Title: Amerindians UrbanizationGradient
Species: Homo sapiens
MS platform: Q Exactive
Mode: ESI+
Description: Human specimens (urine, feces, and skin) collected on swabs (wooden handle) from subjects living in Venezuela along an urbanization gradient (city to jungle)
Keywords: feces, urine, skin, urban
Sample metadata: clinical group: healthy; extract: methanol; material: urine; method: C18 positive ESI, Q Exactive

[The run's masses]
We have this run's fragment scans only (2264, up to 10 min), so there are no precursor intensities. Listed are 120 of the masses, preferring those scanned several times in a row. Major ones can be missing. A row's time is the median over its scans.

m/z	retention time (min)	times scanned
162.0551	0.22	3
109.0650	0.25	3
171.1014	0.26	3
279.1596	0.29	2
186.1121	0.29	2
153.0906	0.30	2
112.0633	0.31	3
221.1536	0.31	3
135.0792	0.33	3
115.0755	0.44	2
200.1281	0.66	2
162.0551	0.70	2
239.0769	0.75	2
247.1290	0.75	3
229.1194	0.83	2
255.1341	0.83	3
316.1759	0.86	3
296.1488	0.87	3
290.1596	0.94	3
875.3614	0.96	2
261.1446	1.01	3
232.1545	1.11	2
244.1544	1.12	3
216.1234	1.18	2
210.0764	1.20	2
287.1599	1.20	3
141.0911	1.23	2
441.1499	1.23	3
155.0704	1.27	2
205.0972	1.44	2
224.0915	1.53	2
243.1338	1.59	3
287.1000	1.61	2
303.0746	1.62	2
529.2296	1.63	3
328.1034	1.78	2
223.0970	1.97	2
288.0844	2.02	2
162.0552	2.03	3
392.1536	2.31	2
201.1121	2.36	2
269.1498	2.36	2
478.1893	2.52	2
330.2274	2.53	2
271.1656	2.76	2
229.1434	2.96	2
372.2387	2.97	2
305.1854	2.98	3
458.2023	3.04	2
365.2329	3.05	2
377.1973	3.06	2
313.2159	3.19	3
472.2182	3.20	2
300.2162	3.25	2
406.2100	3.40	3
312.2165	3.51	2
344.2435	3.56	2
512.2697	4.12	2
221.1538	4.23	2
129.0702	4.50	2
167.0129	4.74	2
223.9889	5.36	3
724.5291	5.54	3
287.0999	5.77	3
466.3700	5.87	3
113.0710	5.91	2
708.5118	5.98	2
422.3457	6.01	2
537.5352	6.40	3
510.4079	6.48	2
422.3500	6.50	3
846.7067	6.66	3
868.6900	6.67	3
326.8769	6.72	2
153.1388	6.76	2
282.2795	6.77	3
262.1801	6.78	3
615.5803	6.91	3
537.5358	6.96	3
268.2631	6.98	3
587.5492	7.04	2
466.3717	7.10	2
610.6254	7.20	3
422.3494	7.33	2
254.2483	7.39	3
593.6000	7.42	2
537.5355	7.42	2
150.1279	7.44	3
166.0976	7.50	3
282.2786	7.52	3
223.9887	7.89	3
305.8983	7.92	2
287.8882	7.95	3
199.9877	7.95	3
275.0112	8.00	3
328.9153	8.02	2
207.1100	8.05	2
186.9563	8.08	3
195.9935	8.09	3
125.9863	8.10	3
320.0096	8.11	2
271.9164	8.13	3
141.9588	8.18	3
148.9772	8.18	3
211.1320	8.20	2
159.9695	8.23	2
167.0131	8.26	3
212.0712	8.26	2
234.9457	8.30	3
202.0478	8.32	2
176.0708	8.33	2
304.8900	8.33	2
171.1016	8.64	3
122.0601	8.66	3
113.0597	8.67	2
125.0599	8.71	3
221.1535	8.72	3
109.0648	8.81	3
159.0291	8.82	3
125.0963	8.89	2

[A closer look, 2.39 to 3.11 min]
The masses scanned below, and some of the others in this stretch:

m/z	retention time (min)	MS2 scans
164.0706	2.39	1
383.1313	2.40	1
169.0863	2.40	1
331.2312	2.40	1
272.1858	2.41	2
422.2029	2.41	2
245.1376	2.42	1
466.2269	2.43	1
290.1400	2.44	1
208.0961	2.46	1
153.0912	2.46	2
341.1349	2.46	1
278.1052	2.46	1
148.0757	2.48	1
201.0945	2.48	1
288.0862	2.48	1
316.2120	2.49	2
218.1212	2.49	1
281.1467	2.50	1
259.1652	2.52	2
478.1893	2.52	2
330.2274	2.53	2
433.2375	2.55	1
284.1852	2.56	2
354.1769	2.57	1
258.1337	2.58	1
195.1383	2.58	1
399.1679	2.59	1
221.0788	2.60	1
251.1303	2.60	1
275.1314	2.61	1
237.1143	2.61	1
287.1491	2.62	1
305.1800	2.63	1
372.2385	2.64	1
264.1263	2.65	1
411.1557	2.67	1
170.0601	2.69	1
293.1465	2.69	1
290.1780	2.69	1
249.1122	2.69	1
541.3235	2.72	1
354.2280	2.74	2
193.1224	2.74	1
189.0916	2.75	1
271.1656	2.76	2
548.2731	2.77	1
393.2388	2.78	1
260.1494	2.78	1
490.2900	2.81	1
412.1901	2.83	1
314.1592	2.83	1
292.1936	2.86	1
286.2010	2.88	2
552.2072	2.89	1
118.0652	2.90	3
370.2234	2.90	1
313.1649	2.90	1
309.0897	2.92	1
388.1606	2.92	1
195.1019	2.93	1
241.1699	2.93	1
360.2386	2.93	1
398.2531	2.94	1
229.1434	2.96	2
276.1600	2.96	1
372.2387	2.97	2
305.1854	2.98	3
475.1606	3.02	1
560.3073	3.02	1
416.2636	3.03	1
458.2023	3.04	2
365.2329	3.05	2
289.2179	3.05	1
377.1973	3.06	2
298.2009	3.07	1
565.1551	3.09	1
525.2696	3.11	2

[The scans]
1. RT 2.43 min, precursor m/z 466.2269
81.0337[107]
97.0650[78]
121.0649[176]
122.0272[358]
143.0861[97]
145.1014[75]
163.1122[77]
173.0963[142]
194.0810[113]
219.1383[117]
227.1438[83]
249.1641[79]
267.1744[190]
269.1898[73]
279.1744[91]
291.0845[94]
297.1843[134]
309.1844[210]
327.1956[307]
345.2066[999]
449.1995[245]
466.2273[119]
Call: Ion C24H36NO6S+, likely [M+H]+ of C24H35NO6S; structure open. Estimated probability 0.92. Class: Steroids and steroid derivatives.
Peak assignments: 81.0337 C5H5O+; 97.0650 C6H9O+; 121.0649 C8H9O+; 122.0272 C3H8NO2S+; 143.0861 C11H11+; 145.1014 C11H13+; 163.1122 C11H15O+; 173.0963 C12H13O+; 194.0810 C10H12NO3+; 219.1383 C14H19O2+; 227.1438 C16H19O+; 249.1641 C19H21+; 267.1744 C19H23O+; 269.1898 C19H25O+; 279.1744 C20H23O+; 297.1843 C20H25O2+; 309.1844 C21H25O2+; 327.1956 C21H27O3+; 345.2066 C21H29O4+; 449.1995 C24H33O6S+ loss of NH3; 466.2273 C24H36NO6S+ (precursor)

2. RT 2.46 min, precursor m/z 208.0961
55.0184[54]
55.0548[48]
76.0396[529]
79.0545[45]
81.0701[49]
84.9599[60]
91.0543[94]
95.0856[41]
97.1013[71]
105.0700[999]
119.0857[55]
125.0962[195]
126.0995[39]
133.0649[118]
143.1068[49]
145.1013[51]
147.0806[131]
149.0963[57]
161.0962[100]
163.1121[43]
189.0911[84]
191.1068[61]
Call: [M+H]+ of C11H13NO3, probably Phenylpropionylglycine, O=C(O)CNC(=O)CCc1ccccc1. Estimated probability 0.70.
Candidates for C11H13NO3 [M+H]+, with the chance of each: 0.70 Phenylpropionylglycine, O=C(O)CNC(=O)CCc1ccccc1; 0.30 not listed
Peak assignments: 55.0184 C3H3O+; 55.0548 C4H7+; 76.0396 C2H6NO2+; 79.0545 C6H7+ (piece *c1ccccc1); 81.0701 C6H9+; 91.0543 C7H7+ benzyl/tropylium; 95.0856 C7H11+; 105.0700 C8H9+ (piece *CCc1ccccc1); 119.0857 C9H11+ loss of C2H3NO3; 125.0962 C8H13O+ loss of C3HNO2; 133.0649 C9H9O+ (piece *C(=O)CCc1ccccc1); 147.0806 C10H11O+ loss of CH3NO2; 149.0963 C10H13O+ loss of CHNO2

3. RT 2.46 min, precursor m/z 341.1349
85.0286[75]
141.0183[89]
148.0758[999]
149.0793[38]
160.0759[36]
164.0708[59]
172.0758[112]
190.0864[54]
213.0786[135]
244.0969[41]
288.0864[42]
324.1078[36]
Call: Ion C15H21N2O7+, likely [M+NH4]+ of C15H17NO7; structure open. Estimated probability 1.00.
Peak assignments: 85.0286 C4H5O2+; 141.0183 C6H5O4+; 148.0758 C9H10NO+; 164.0708 C9H10NO2+; 172.0758 C11H10NO+; 190.0864 C11H12NO2+; 213.0786 C13H11NO2+•; 244.0969 C14H14NO3+; 288.0864 C15H14NO5+ loss of 2 H2O + NH3

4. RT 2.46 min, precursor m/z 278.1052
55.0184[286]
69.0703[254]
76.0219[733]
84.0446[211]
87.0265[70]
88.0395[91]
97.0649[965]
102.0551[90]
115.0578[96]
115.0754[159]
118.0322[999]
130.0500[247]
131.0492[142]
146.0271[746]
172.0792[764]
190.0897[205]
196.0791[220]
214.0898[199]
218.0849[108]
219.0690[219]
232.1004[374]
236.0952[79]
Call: Ion C11H20NO5S+, likely [M+H]+ of C11H19NO5S; structure open. Estimated probability 1.00. Class: Carboxylic acids and derivatives.
Candidates for C11H19NO5S [M+H]+, with the chance of each: 0.12 6-(2-acetamido-2-carboxyethyl)sulfanylhexanoic acid, CC(=O)NC(CSCCCCCC(=O)O)C(=O)O; 0.12 CCCC(CC(=O)O)SCC(NC(C)=O)C(=O)O (in silico); 0.76 not listed
Peak assignments: 55.0184 C3H3O+; 69.0703 C5H9+; 76.0219 C2H6NS+; 84.0446 C4H6NO+; 87.0265 C4H7S+; 88.0395 C3H6NO2+; 97.0649 C6H9O+; 102.0551 C4H8NO2+; 115.0578 C6H11S+; 115.0754 C6H11O2+; 118.0322 C4H8NOS+; 130.0500 C5H8NO3+; 131.0492 C9H7O+; 146.0271 C5H8NO2S+; 172.0792 C8H14NOS+; 190.0897 C8H16NO2S+ loss of C3H4O3; 196.0791 C10H14NOS+; 214.0898 C10H16NO2S+ loss of CH2O2 + H2O; 218.0849 C9H16NO3S+ loss of C2H4O2; 219.0690 C9H15O4S+ loss of C2H5NO; 232.1004 C10H18NO3S+ loss of CH2O2; 236.0952 C9H18NO4S+ loss of C2H2O

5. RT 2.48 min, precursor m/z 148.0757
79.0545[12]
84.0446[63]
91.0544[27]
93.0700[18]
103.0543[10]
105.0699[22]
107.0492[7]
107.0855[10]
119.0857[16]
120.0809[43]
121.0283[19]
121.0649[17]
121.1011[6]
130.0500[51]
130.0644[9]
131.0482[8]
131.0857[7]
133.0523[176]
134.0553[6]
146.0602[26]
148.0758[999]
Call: The ion is C9H10NO+. Estimated probability 1.00.
Peak assignments: 79.0545 C6H7+ loss of C3H3NO; 84.0446 C4H6NO+ loss of C5H4; 91.0544 C7H7+ loss of C2H3NO; 93.0700 C7H9+ loss of C2HNO; 103.0543 C8H7+ loss of CH3NO; 105.0699 C8H9+ loss of HNCO; 120.0809 C8H10N+ loss of CO; 121.0649 C8H9O+ loss of HCN; 130.0644 C9H8N+ loss of H2O; 133.0523 C8H7NO+•; 148.0758 C9H10NO+ (precursor)

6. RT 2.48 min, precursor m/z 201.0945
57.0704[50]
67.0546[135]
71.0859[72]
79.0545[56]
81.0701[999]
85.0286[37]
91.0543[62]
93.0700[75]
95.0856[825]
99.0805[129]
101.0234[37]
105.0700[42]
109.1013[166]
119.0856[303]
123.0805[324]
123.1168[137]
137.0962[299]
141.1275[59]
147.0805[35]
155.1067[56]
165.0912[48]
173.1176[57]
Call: The ion is C10H17O2S+. Estimated probability 0.96.
Peak assignments: 57.0704 C4H9+; 67.0546 C5H7+; 71.0859 C5H11+; 79.0545 C6H7+; 81.0701 C6H9+; 91.0543 C7H7+; 93.0700 C7H9+; 95.0856 C7H11+; 99.0805 C6H11O+; 105.0700 C8H9+; 109.1013 C8H13+ loss of C2H4O2S; 119.0856 C9H11+; 123.0805 C8H11O+ loss of C2H6OS; 123.1168 C9H15+ loss of CH2O2S; 137.0962 C9H13O+ loss of CH4OS; 141.1275 C9H17O+ loss of COS; 155.1067 C9H15O2+ loss of CH2S; 165.0912 C10H13O2+

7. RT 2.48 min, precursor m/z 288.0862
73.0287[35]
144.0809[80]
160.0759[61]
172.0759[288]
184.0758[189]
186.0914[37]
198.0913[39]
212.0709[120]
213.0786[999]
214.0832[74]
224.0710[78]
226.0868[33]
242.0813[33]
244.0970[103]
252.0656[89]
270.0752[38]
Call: Comes out with scan 3, and the two masses fit one molecule, C15H17NO7, as [M+NH4]+ there and [M+H-2H2O]+ here. The ion is then C15H14NO5+.
Peak assignments: 144.0809 C10H10N+; 160.0759 C10H10NO+; 172.0759 C11H10NO+; 184.0758 C12H10NO+; 212.0709 C13H10NO2+ loss of C2H4O3; 213.0786 C13H11NO2+•; 224.0710 C14H10NO2+ loss of CH2O2 + H2O; 244.0970 C14H14NO3+ loss of CO2; 252.0656 C15H10NO3+ loss of 2 H2O

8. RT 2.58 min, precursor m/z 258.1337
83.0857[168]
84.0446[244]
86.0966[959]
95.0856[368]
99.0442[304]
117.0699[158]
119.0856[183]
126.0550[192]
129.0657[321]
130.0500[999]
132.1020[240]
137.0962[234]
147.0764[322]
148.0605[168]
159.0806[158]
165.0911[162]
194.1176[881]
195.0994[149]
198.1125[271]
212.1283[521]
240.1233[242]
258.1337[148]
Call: Ion C12H20NO5+, likely [M+H]+ of C12H19NO5; structure open. Estimated probability 0.96. Class: Carboxylic acids and derivatives.
Candidates for C12H19NO5 [M+H]+, with the chance of each: 0.18 2-[[(E)-hept-2-enoyl]amino]pentanedioic acid, CCCCC=CC(=O)NC(CCC(=O)O)C(=O)O; 0.03 CCC(C)C(NC(=O)CC=CCC(=O)O)C(=O)O (in silico); 0.79 not listed
Peak assignments: 83.0857 C6H11+; 84.0446 C4H6NO+; 86.0966 C5H12N+; 95.0856 C7H11+; 99.0442 C5H7O2+; 117.0699 C9H9+; 119.0856 C9H11+; 126.0550 C6H8NO2+; 130.0500 C5H8NO3+; 132.1020 C6H14NO2+; 137.0962 C9H13O+; 148.0605 C5H10NO4+; 159.0806 C11H11O+; 165.0911 C10H13O2+ loss of C2H7NO3; 194.1176 C11H16NO2+ loss of CH2O2 + H2O; 198.1125 C10H16NO3+ loss of C2H4O2; 212.1283 C11H18NO3+ loss of CH2O2; 240.1233 C12H18NO4+ loss of H2O; 258.1337 C12H20NO5+ (precursor)

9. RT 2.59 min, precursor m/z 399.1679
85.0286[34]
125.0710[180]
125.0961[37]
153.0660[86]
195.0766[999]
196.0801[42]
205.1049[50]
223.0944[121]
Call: Ion C20H23N4O5+, likely [M+H]+ of C20H22N4O5; structure open. Estimated probability 0.98. Class: Carboxylic acids and derivatives.
Candidates for C20H22N4O5 [M+H]+, with the chance of each: 0.21 O=C(CC1NC(=O)C2CCCN2C1=O)NC(Cc1c[nH]c2ccccc12)C(=O)O (in silico); 0.79 not listed
Peak assignments: 125.0710 C6H9N2O+; 153.0660 C7H9N2O2+; 195.0766 C9H11N2O3+; 223.0944 C10H13N3O3+•

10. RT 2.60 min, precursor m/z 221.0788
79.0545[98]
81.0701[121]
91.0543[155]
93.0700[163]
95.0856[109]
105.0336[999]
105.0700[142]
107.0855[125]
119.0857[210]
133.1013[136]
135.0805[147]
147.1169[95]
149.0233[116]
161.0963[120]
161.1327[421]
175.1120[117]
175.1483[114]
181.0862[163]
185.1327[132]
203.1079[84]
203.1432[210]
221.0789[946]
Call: Ion C10H14NaO4+, likely [M+Na]+ of C10H14O4; structure open. Another ion of the same compound would help confirm this. Estimated probability 0.91.
Peak assignments: 79.0545 C6H7+; 81.0701 C6H9+; 91.0543 C7H7+; 93.0700 C7H9+; 95.0856 C7H11+; 105.0336 C7H5O+; 105.0700 C8H9+; 107.0855 C8H11+; 119.0857 C9H11+; 135.0805 C9H11O+ loss of CH3NaO3; 181.0862 C10H13O3+ loss of HNaO; 221.0789 C10H14NaO4+ (precursor)

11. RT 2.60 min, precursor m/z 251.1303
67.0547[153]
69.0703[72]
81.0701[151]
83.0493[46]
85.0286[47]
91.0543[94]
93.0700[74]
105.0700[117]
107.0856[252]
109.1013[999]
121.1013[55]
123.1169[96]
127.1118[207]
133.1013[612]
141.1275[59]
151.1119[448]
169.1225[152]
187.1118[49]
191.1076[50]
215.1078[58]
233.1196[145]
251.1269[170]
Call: Mass differences fit H2O to 233.1196. Low-mass fragments fit 133.1013 C10H13+, 123.1169 C9H15+, 121.1013 C9H13+, 109.1013 C8H13+, 107.0856 C8H11+, 105.0700 C8H9+, 93.0700 C7H9+, 91.0543 C7H7+, 81.0701 C6H9+, 69.0703 C5H9+, 67.0547 C5H7+. Ranked ion formulas (unconfirmed): C11H23O4S+ 0.16.

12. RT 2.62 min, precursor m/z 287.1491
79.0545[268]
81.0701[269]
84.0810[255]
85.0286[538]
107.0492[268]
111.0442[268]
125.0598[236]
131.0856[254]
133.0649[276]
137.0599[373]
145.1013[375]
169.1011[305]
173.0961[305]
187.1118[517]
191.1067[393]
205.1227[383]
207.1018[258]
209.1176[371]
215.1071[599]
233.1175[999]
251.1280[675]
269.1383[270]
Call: Ion C14H23O6+; neutral C14H22O6, RDBE 4; structure open.
Peak assignments: 79.0545 C6H7+; 81.0701 C6H9+; 85.0286 C4H5O2+; 107.0492 C7H7O+; 111.0442 C6H7O2+; 125.0598 C7H9O2+; 131.0856 C10H11+; 133.0649 C9H9O+; 137.0599 C8H9O2+; 145.1013 C11H13+; 169.1011 C13H13+; 173.0961 C12H13O+; 187.1118 C13H15O+; 191.1067 C12H15O2+; 205.1227 C13H17O2+; 207.1018 C12H15O3+; 209.1176 C12H17O3+ loss of C2H6O3; 215.1071 C14H15O2+; 233.1175 C14H17O3+ loss of 3 H2O; 251.1280 C14H19O4+ loss of 2 H2O; 269.1383 C14H21O5+ loss of H2O

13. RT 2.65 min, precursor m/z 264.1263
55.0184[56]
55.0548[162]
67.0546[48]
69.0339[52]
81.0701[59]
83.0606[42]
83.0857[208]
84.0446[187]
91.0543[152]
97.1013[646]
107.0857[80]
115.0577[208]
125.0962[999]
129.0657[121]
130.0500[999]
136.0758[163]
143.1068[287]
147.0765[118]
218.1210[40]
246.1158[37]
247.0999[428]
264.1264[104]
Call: Ion C11H22NO4S+, likely [M+H]+ of C11H21NO4S; structure open. Estimated probability 0.99. Class: Carboxylic acids and derivatives.
Candidates for C11H21NO4S [M+H]+, with the chance of each: 0.13 CCCCCC(CC(=O)O)SCC(N)C(=O)O (in silico); 0.10 8-(2-amino-2-carboxyethyl)sulfanyloctanoic acid, NC(CSCCCCCCCC(=O)O)C(=O)O; 0.77 not listed
Peak assignments: 55.0184 C3H3O+; 55.0548 C4H7+; 67.0546 C5H7+; 69.0339 C4H5O+; 81.0701 C6H9+; 83.0857 C6H11+; 84.0446 C4H6NO+; 91.0543 C7H7+; 97.1013 C7H13+; 107.0857 C8H11+; 115.0577 C6H11S+; 125.0962 C8H13O+; 130.0500 C5H8NO3+; 136.0758 C8H10NO+; 143.1068 C8H15O2+; 247.0999 C11H19O4S+ loss of NH3; 264.1264 C11H22NO4S+ (precursor)

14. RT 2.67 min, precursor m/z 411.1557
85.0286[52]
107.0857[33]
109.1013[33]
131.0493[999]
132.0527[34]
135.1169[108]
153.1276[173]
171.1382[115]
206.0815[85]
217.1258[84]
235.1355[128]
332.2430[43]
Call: Ion formula probably C22H23N2O6+. Estimated probability 0.77.
Peak assignments: 85.0286 C4H5O2+; 131.0493 C9H7O+; 135.1169 C10H15+; 153.1276 C10H17O+; 206.0815 C11H12NO3+; 235.1355 C17H17N+•

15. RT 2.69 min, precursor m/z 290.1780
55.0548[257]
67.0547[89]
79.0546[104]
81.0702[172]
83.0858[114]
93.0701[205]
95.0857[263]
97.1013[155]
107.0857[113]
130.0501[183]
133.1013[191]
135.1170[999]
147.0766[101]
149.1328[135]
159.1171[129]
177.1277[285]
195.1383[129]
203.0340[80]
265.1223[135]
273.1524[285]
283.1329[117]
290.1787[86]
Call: Ion C14H28NO3S+, likely [M+NH4]+ of C14H24O3S; structure open. Estimated probability 0.74.
Peak assignments: 55.0548 C4H7+; 67.0547 C5H7+; 79.0546 C6H7+; 81.0702 C6H9+; 83.0858 C6H11+; 93.0701 C7H9+; 95.0857 C7H11+; 97.1013 C7H13+; 107.0857 C8H11+; 133.1013 C10H13+; 135.1170 C10H15+; 149.1328 C11H17+; 159.1171 C12H15+; 177.1277 C12H17O+; 195.1383 C12H19O2+; 273.1524 C14H25O3S+ loss of NH3; 290.1787 C14H28NO3S+ (precursor)

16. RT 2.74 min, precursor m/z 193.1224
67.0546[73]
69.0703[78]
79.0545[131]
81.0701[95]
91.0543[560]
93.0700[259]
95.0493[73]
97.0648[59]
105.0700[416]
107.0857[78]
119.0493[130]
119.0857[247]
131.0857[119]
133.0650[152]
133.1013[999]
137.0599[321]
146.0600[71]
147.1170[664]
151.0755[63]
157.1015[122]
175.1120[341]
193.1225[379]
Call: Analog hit: 5-(6-Methyl-6-hydroxyheptyl)furan-2(5H)-one | CC(C)(O)CCCCCC1C=CC(=O)O1 | [M+H-H2O]+ | delta -2.0157 | -H2. That gives C12H17O2+. The link is tentative.
Peak assignments: 67.0546 C5H7+; 69.0703 C5H9+; 79.0545 C6H7+; 81.0701 C6H9+; 91.0543 C7H7+; 93.0700 C7H9+; 95.0493 C6H7O+ loss of C6H10O; 97.0648 C6H9O+ loss of C6H8O; 105.0700 C8H9+ loss of C4H8O2; 107.0857 C8H11+ loss of C4H6O2; 119.0493 C8H7O+ loss of C4H10O; 119.0857 C9H11+ loss of C3H6O2; 131.0857 C10H11+ loss of C2H6O2; 133.0650 C9H9O+ loss of C3H8O; 133.1013 C10H13+ loss of C2H4O2; 137.0599 C8H9O2+ loss of C4H8; 147.1170 C11H15+ loss of CH2O2; 151.0755 C9H11O2+ loss of C3H6; 157.1015 C12H13+ loss of 2 H2O; 175.1120 C12H15O+ loss of H2O; 193.1225 C12H17O2+ (precursor)

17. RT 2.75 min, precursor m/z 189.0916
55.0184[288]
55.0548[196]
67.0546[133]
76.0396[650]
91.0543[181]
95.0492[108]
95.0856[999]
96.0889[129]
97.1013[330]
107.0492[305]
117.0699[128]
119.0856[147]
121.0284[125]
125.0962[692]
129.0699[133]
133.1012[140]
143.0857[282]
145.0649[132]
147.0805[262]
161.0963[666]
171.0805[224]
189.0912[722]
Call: The ion is C12H13O2+. Estimated probability 0.99.
Peak assignments: 55.0184 C3H3O+; 55.0548 C4H7+; 67.0546 C5H7+; 91.0543 C7H7+ loss of C5H6O2; 95.0492 C6H7O+ loss of C6H6O; 107.0492 C7H7O+ loss of C5H6O; 117.0699 C9H9+ loss of C3H4O2; 119.0856 C9H11+ loss of C3H2O2; 121.0284 C7H5O2+ loss of C5H8; 129.0699 C10H9+ loss of C2H4O2; 133.1012 C10H13+ loss of C2O2; 143.0857 C11H11+ loss of CH2O2; 145.0649 C10H9O+ loss of C2H4O; 147.0805 C10H11O+ loss of C2H2O; 161.0963 C11H13O+ loss of CO; 171.0805 C12H11O+ loss of H2O; 189.0912 C12H13O2+ (precursor)

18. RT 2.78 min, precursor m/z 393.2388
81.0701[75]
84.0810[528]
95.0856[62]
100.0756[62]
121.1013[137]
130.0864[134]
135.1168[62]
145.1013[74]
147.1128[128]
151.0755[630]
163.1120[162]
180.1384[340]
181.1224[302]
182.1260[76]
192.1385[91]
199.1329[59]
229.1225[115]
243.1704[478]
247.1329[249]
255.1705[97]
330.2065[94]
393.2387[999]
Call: Ion C21H33N2O5+, likely [M+H]+ of C21H32N2O5; structure open. Estimated probability 0.75.
Peak assignments: 81.0701 C6H9+; 84.0810 C5H10N+; 95.0856 C7H11+; 100.0756 C5H10NO+; 121.1013 C9H13+; 130.0864 C6H12NO2+; 135.1168 C10H15+; 145.1013 C11H13+; 147.1128 C6H15N2O2+; 151.0755 C9H11O2+; 163.1120 C11H15O+; 180.1384 C11H18NO+; 181.1224 C11H17O2+; 192.1385 C12H18NO+; 199.1329 C11H19O3+; 229.1225 C15H17O2+; 243.1704 C12H23N2O3+; 247.1329 C15H19O3+; 255.1705 C13H23N2O3+; 330.2065 C20H28NO3+ loss of CH5NO2; 393.2387 C21H33N2O5+ (precursor)

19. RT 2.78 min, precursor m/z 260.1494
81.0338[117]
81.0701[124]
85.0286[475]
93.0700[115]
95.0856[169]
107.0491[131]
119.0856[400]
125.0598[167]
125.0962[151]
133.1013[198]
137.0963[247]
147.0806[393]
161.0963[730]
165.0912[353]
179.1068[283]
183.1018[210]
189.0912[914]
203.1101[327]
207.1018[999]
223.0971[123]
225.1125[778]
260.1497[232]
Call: [M+H]+ of CAR 5:1;O, C12H21NO5 (rule-based lipid annotation). Only the carbons, unsaturation and extra oxygens of the chain are known.
Peak assignments: 81.0338 C5H5O+; 81.0701 C6H9+; 85.0286 C4H5O2+; 93.0700 C7H9+; 95.0856 C7H11+; 107.0491 C7H7O+; 119.0856 C9H11+; 125.0598 C7H9O2+; 125.0962 C8H13O+; 133.1013 C10H13+; 137.0963 C9H13O+; 147.0806 C10H11O+; 161.0963 C11H13O+; 165.0912 C10H13O2+; 179.1068 C11H15O2+; 183.1018 C10H15O3+ loss of C2H7NO2; 189.0912 C12H13O2+; 207.1018 C12H15O3+ loss of 2 H2O + NH3; 225.1125 C12H17O4+ loss of H2O + NH3; 260.1497 C12H22NO5+ (precursor)

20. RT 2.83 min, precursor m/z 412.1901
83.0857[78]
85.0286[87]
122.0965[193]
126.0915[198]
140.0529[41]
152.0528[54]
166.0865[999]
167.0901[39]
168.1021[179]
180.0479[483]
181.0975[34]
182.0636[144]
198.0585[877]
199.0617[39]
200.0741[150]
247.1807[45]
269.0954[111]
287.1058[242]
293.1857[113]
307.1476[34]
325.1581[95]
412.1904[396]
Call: The ion is C19H30N3O5S+. Estimated probability 0.93.
Peak assignments: 83.0857 C6H11+; 85.0286 C4H5O2+; 122.0965 C8H12N+; 126.0915 C7H12NO+; 140.0529 C7H10NS+; 152.0528 C8H10NS+; 166.0865 C9H12NO2+; 168.1021 C9H14NO2+; 180.0479 C9H10NOS+; 182.0636 C9H12NOS+; 198.0585 C9H12NO2S+; 200.0741 C9H14NO2S+; 247.1807 C15H23N2O+; 269.0954 C12H17N2O3S+; 287.1058 C12H19N2O4S+; 293.1857 C16H25N2O3+; 325.1581 C16H25N2O3S+ loss of C3H5NO2; 412.1904 C19H30N3O5S+ (precursor)

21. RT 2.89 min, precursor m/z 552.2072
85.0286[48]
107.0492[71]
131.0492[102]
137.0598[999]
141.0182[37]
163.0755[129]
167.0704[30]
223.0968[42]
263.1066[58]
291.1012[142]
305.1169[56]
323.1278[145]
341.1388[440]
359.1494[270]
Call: Ion C26H34NO12+, likely [M+NH4]+ of C26H30O12; structure open. Estimated probability 0.97. Class: Lignan glycosides.
Peak assignments: 85.0286 C4H5O2+; 107.0492 C7H7O+; 131.0492 C9H7O+; 137.0598 C8H9O2+; 163.0755 C10H11O2+; 223.0968 C12H15O4+; 263.1066 C18H15O2+; 291.1012 C19H15O3+; 323.1278 C20H19O4+; 341.1388 C20H21O5+; 359.1494 C20H23O6+

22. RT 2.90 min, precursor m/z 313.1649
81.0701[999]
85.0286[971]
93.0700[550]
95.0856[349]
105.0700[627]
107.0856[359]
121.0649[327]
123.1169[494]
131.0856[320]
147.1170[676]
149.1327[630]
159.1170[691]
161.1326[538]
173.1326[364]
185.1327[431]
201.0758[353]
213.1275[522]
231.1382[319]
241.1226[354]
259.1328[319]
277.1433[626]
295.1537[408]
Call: Ion formula probably C16H25O6+. Estimated probability 0.79.
Peak assignments: 81.0701 C6H9+; 85.0286 C4H5O2+; 93.0700 C7H9+; 95.0856 C7H11+; 105.0700 C8H9+; 107.0856 C8H11+; 121.0649 C8H9O+; 123.1169 C9H15+; 131.0856 C10H11+; 147.1170 C11H15+; 149.1327 C11H17+; 159.1170 C12H15+; 161.1326 C12H17+; 173.1326 C13H17+; 185.1327 C14H17+; 201.0758 C9H13O5+; 213.1275 C15H17O+; 231.1382 C15H19O2+; 241.1226 C16H17O2+; 259.1328 C16H19O3+ loss of 3 H2O; 277.1433 C16H21O4+ loss of 2 H2O; 295.1537 C16H23O5+ loss of H2O

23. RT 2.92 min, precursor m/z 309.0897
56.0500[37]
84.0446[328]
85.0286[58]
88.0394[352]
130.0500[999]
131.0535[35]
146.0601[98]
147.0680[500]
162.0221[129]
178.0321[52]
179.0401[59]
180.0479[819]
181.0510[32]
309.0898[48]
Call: Mass differences fit C5H7NO3 to 180.0479. Low-mass fragments fit 130.0500 C5H8NO3+, 88.0394 C3H6NO2+, 85.0286 C4H5O2+, 84.0446 C4H6NO+. Possible markers: 84.0446 (glutamate or glutamine fragment). Ranked ion formulas (unconfirmed): C14H17N2O4S+ 0.34.

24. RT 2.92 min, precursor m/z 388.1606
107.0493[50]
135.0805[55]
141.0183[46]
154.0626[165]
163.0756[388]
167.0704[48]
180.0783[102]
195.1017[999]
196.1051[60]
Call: Ion C17H26NO9+, likely [M+NH4]+ of C17H22O9; structure open. Estimated probability 1.00.
Candidates for C17H22O9 [M+NH4]+, with the chance of each: 0.16 C=CCc1cc(OC)c(OC2OC(C(=O)O)C(O)C(O)C2O)c(OC)c1 (in silico); 0.04 C=CCc1cc(OC)c(OC)c(OC2OC(C(=O)O)C(O)C(O)C2O)c1 (in silico); 0.80 not listed
Peak assignments: 107.0493 C7H7O+; 135.0805 C9H11O+; 141.0183 C6H5O4+; 154.0626 C8H10O3+•; 163.0756 C10H11O2+; 167.0704 C9H11O3+; 180.0783 C10H12O3+•; 195.1017 C11H15O3+

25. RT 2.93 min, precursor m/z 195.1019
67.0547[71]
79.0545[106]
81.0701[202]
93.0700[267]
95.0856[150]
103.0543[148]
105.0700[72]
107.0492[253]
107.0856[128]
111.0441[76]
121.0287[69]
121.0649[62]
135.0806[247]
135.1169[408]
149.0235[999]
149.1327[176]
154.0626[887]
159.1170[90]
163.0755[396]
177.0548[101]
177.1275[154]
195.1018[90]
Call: Ion C11H15O3+, likely [M+H]+ of C11H14O3; structure open. Estimated probability 0.73.
Candidates for C11H14O3 [M+H]+, with the chance of each: 0.35 Methoxyeugenol, C=CCc1cc(OC)c(O)c(OC)c1; 0.04 C=CCc1cc(O)c(OC)c(OC)c1; 0.61 not listed
Peak assignments: 67.0547 C5H7+; 79.0545 C6H7+; 81.0701 C6H9+; 93.0700 C7H9+; 95.0856 C7H11+; 103.0543 C8H7+ loss of C3H8O3; 105.0700 C8H9+ loss of C3H6O3; 107.0492 C7H7O+ loss of C4H8O2; 107.0856 C8H11+ loss of C3H4O3; 111.0441 C6H7O2+ loss of C5H8O; 121.0287 C7H5O2+ loss of C4H10O; 121.0649 C8H9O+ loss of C3H6O2; 135.0806 C9H11O+ loss of C2H4O2; 154.0626 C8H10O3+•; 163.0755 C10H11O2+ loss of CH4O; 195.1018 C11H15O3+ (precursor)

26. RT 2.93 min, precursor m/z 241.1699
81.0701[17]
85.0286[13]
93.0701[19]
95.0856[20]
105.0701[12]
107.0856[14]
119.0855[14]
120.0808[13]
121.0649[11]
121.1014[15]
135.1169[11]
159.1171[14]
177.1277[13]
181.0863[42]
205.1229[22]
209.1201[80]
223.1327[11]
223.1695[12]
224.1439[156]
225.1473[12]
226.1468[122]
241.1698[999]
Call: [M+H]+ of C16H20N2; best candidate, uncertain: 3,3',5,5'-Tetramethylbenzidine, Cc1cc(-c2cc(C)c(N)c(C)c2)cc(C)c1N. Estimated probability 0.56. Class: Benzene and substituted derivatives.
Candidates for C16H20N2 [M+H]+, with the chance of each: 0.56 3,3',5,5'-Tetramethylbenzidine, Cc1cc(-c2cc(C)c(N)c(C)c2)cc(C)c1N; 0.03 4-(4-amino-2,5-dimethylphenyl)-2,5-dimethylaniline, Cc1cc(-c2cc(C)c(N)cc2C)c(C)cc1N; 0.41 not listed
Peak assignments: 81.0701 C6H9+; 93.0701 C7H9+; 95.0856 C7H11+; 105.0701 C8H9+; 107.0856 C8H11+; 119.0855 C9H11+; 120.0808 C8H10N+; 121.1014 C9H13+; 135.1169 C10H15+; 159.1171 C12H15+ loss of C4H6N2; 209.1201 C15H15N+•; 224.1439 C16H18N+ loss of NH3; 226.1468 C15H18N2+•; 241.1698 C16H21N2+ (precursor)

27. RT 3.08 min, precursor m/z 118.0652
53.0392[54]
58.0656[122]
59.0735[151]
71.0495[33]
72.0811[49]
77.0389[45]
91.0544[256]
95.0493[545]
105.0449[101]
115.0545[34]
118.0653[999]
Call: The ion is C8H8N+.

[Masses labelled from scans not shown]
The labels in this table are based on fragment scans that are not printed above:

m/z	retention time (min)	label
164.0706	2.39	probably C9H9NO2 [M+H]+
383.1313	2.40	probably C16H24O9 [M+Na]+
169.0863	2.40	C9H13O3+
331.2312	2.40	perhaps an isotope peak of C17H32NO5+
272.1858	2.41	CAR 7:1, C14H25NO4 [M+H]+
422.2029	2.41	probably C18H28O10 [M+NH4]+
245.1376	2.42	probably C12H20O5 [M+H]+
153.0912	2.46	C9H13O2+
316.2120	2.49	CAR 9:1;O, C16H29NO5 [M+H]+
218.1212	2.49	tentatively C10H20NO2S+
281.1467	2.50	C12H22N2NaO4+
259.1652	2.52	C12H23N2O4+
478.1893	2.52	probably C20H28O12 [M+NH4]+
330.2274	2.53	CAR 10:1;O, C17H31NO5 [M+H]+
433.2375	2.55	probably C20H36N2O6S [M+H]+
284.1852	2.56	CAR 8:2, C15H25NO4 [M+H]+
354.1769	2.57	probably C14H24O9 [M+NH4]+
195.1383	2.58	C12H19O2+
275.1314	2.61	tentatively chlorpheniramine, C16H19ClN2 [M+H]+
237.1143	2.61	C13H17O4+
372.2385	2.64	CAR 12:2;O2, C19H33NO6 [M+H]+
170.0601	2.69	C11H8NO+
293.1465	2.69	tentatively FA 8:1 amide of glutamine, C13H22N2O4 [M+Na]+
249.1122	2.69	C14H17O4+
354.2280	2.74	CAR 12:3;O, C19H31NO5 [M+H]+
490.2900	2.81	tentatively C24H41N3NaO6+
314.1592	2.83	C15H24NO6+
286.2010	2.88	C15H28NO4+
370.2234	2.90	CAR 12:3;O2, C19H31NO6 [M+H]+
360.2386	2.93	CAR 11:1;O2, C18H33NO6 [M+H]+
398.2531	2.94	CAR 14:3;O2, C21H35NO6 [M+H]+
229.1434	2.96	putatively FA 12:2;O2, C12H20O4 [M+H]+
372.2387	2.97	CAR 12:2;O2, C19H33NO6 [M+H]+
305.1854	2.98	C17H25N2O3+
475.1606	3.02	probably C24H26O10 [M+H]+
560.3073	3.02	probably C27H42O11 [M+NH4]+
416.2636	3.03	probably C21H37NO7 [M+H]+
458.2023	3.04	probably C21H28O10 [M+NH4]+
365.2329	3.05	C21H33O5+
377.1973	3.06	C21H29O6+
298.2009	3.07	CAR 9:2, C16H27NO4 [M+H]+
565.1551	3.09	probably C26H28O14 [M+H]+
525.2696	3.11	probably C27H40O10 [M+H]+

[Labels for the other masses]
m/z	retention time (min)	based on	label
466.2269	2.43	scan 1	probably C24H35NO6S [M+H]+
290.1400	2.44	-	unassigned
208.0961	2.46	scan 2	likely Phenylpropionylglycine, C11H13NO3 [M+H]+
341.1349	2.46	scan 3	probably C15H17NO7 [M+NH4]+
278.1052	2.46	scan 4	probably C11H19NO5S [M+H]+
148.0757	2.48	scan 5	C9H10NO+
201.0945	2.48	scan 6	C10H17O2S+
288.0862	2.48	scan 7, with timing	probably [M+H-2H2O]+ of the molecule that gives 341.1349 (C15H17NO7)
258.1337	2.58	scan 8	probably C12H19NO5 [M+H]+
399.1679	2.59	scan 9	probably C20H22N4O5 [M+H]+
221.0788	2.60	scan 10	probably C10H14O4 [M+Na]+
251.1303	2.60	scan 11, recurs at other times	unassigned (perhaps background, or a peak's tail)
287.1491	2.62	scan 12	C14H23O6+
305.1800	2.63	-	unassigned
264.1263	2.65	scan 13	probably C11H21NO4S [M+H]+
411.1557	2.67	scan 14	tentatively C22H23N2O6+
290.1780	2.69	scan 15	probably C14H24O3S [M+NH4]+
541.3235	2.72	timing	probably [2M+H]+ of the molecule that gives 293.1465 (tentatively FA 8:1 amide of glutamine)
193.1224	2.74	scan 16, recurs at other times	C12H17O2+ (perhaps background, or a peak's tail)
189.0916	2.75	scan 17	C12H13O2+
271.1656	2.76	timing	probably [M+H]+ of the molecule that gives 293.1465 (tentatively FA 8:1 amide of glutamine)
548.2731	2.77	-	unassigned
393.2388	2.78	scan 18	probably C21H32N2O5 [M+H]+
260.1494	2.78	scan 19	CAR 5:1;O, C12H21NO5 [M+H]+
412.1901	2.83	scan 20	C19H30N3O5S+
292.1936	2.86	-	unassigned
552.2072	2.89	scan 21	probably C26H30O12 [M+NH4]+
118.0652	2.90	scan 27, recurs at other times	probably C8H8N+ (perhaps background, or a peak's tail)
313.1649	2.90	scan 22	tentatively C16H25O6+
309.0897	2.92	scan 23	unassigned
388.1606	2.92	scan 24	probably C17H22O9 [M+NH4]+
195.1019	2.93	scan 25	probably C11H14O3 [M+H]+
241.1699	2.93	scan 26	tentatively 3,3',5,5'-Tetramethylbenzidine, C16H20N2 [M+H]+
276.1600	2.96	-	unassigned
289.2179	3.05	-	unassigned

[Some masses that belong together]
- At 2.46 min, 2 masses probably come from one molecule, C15H17NO7: 341.1349 [M+NH4]+ and 288.0862 [M+H-2H2O]+.
- At 2.69 min, 3 masses probably come from one molecule, tentatively FA 8:1 amide of glutamine (C13H22N2O4): 293.1465 [M+Na]+, 271.1656 [M+H]+ and 541.3235 [2M+H]+.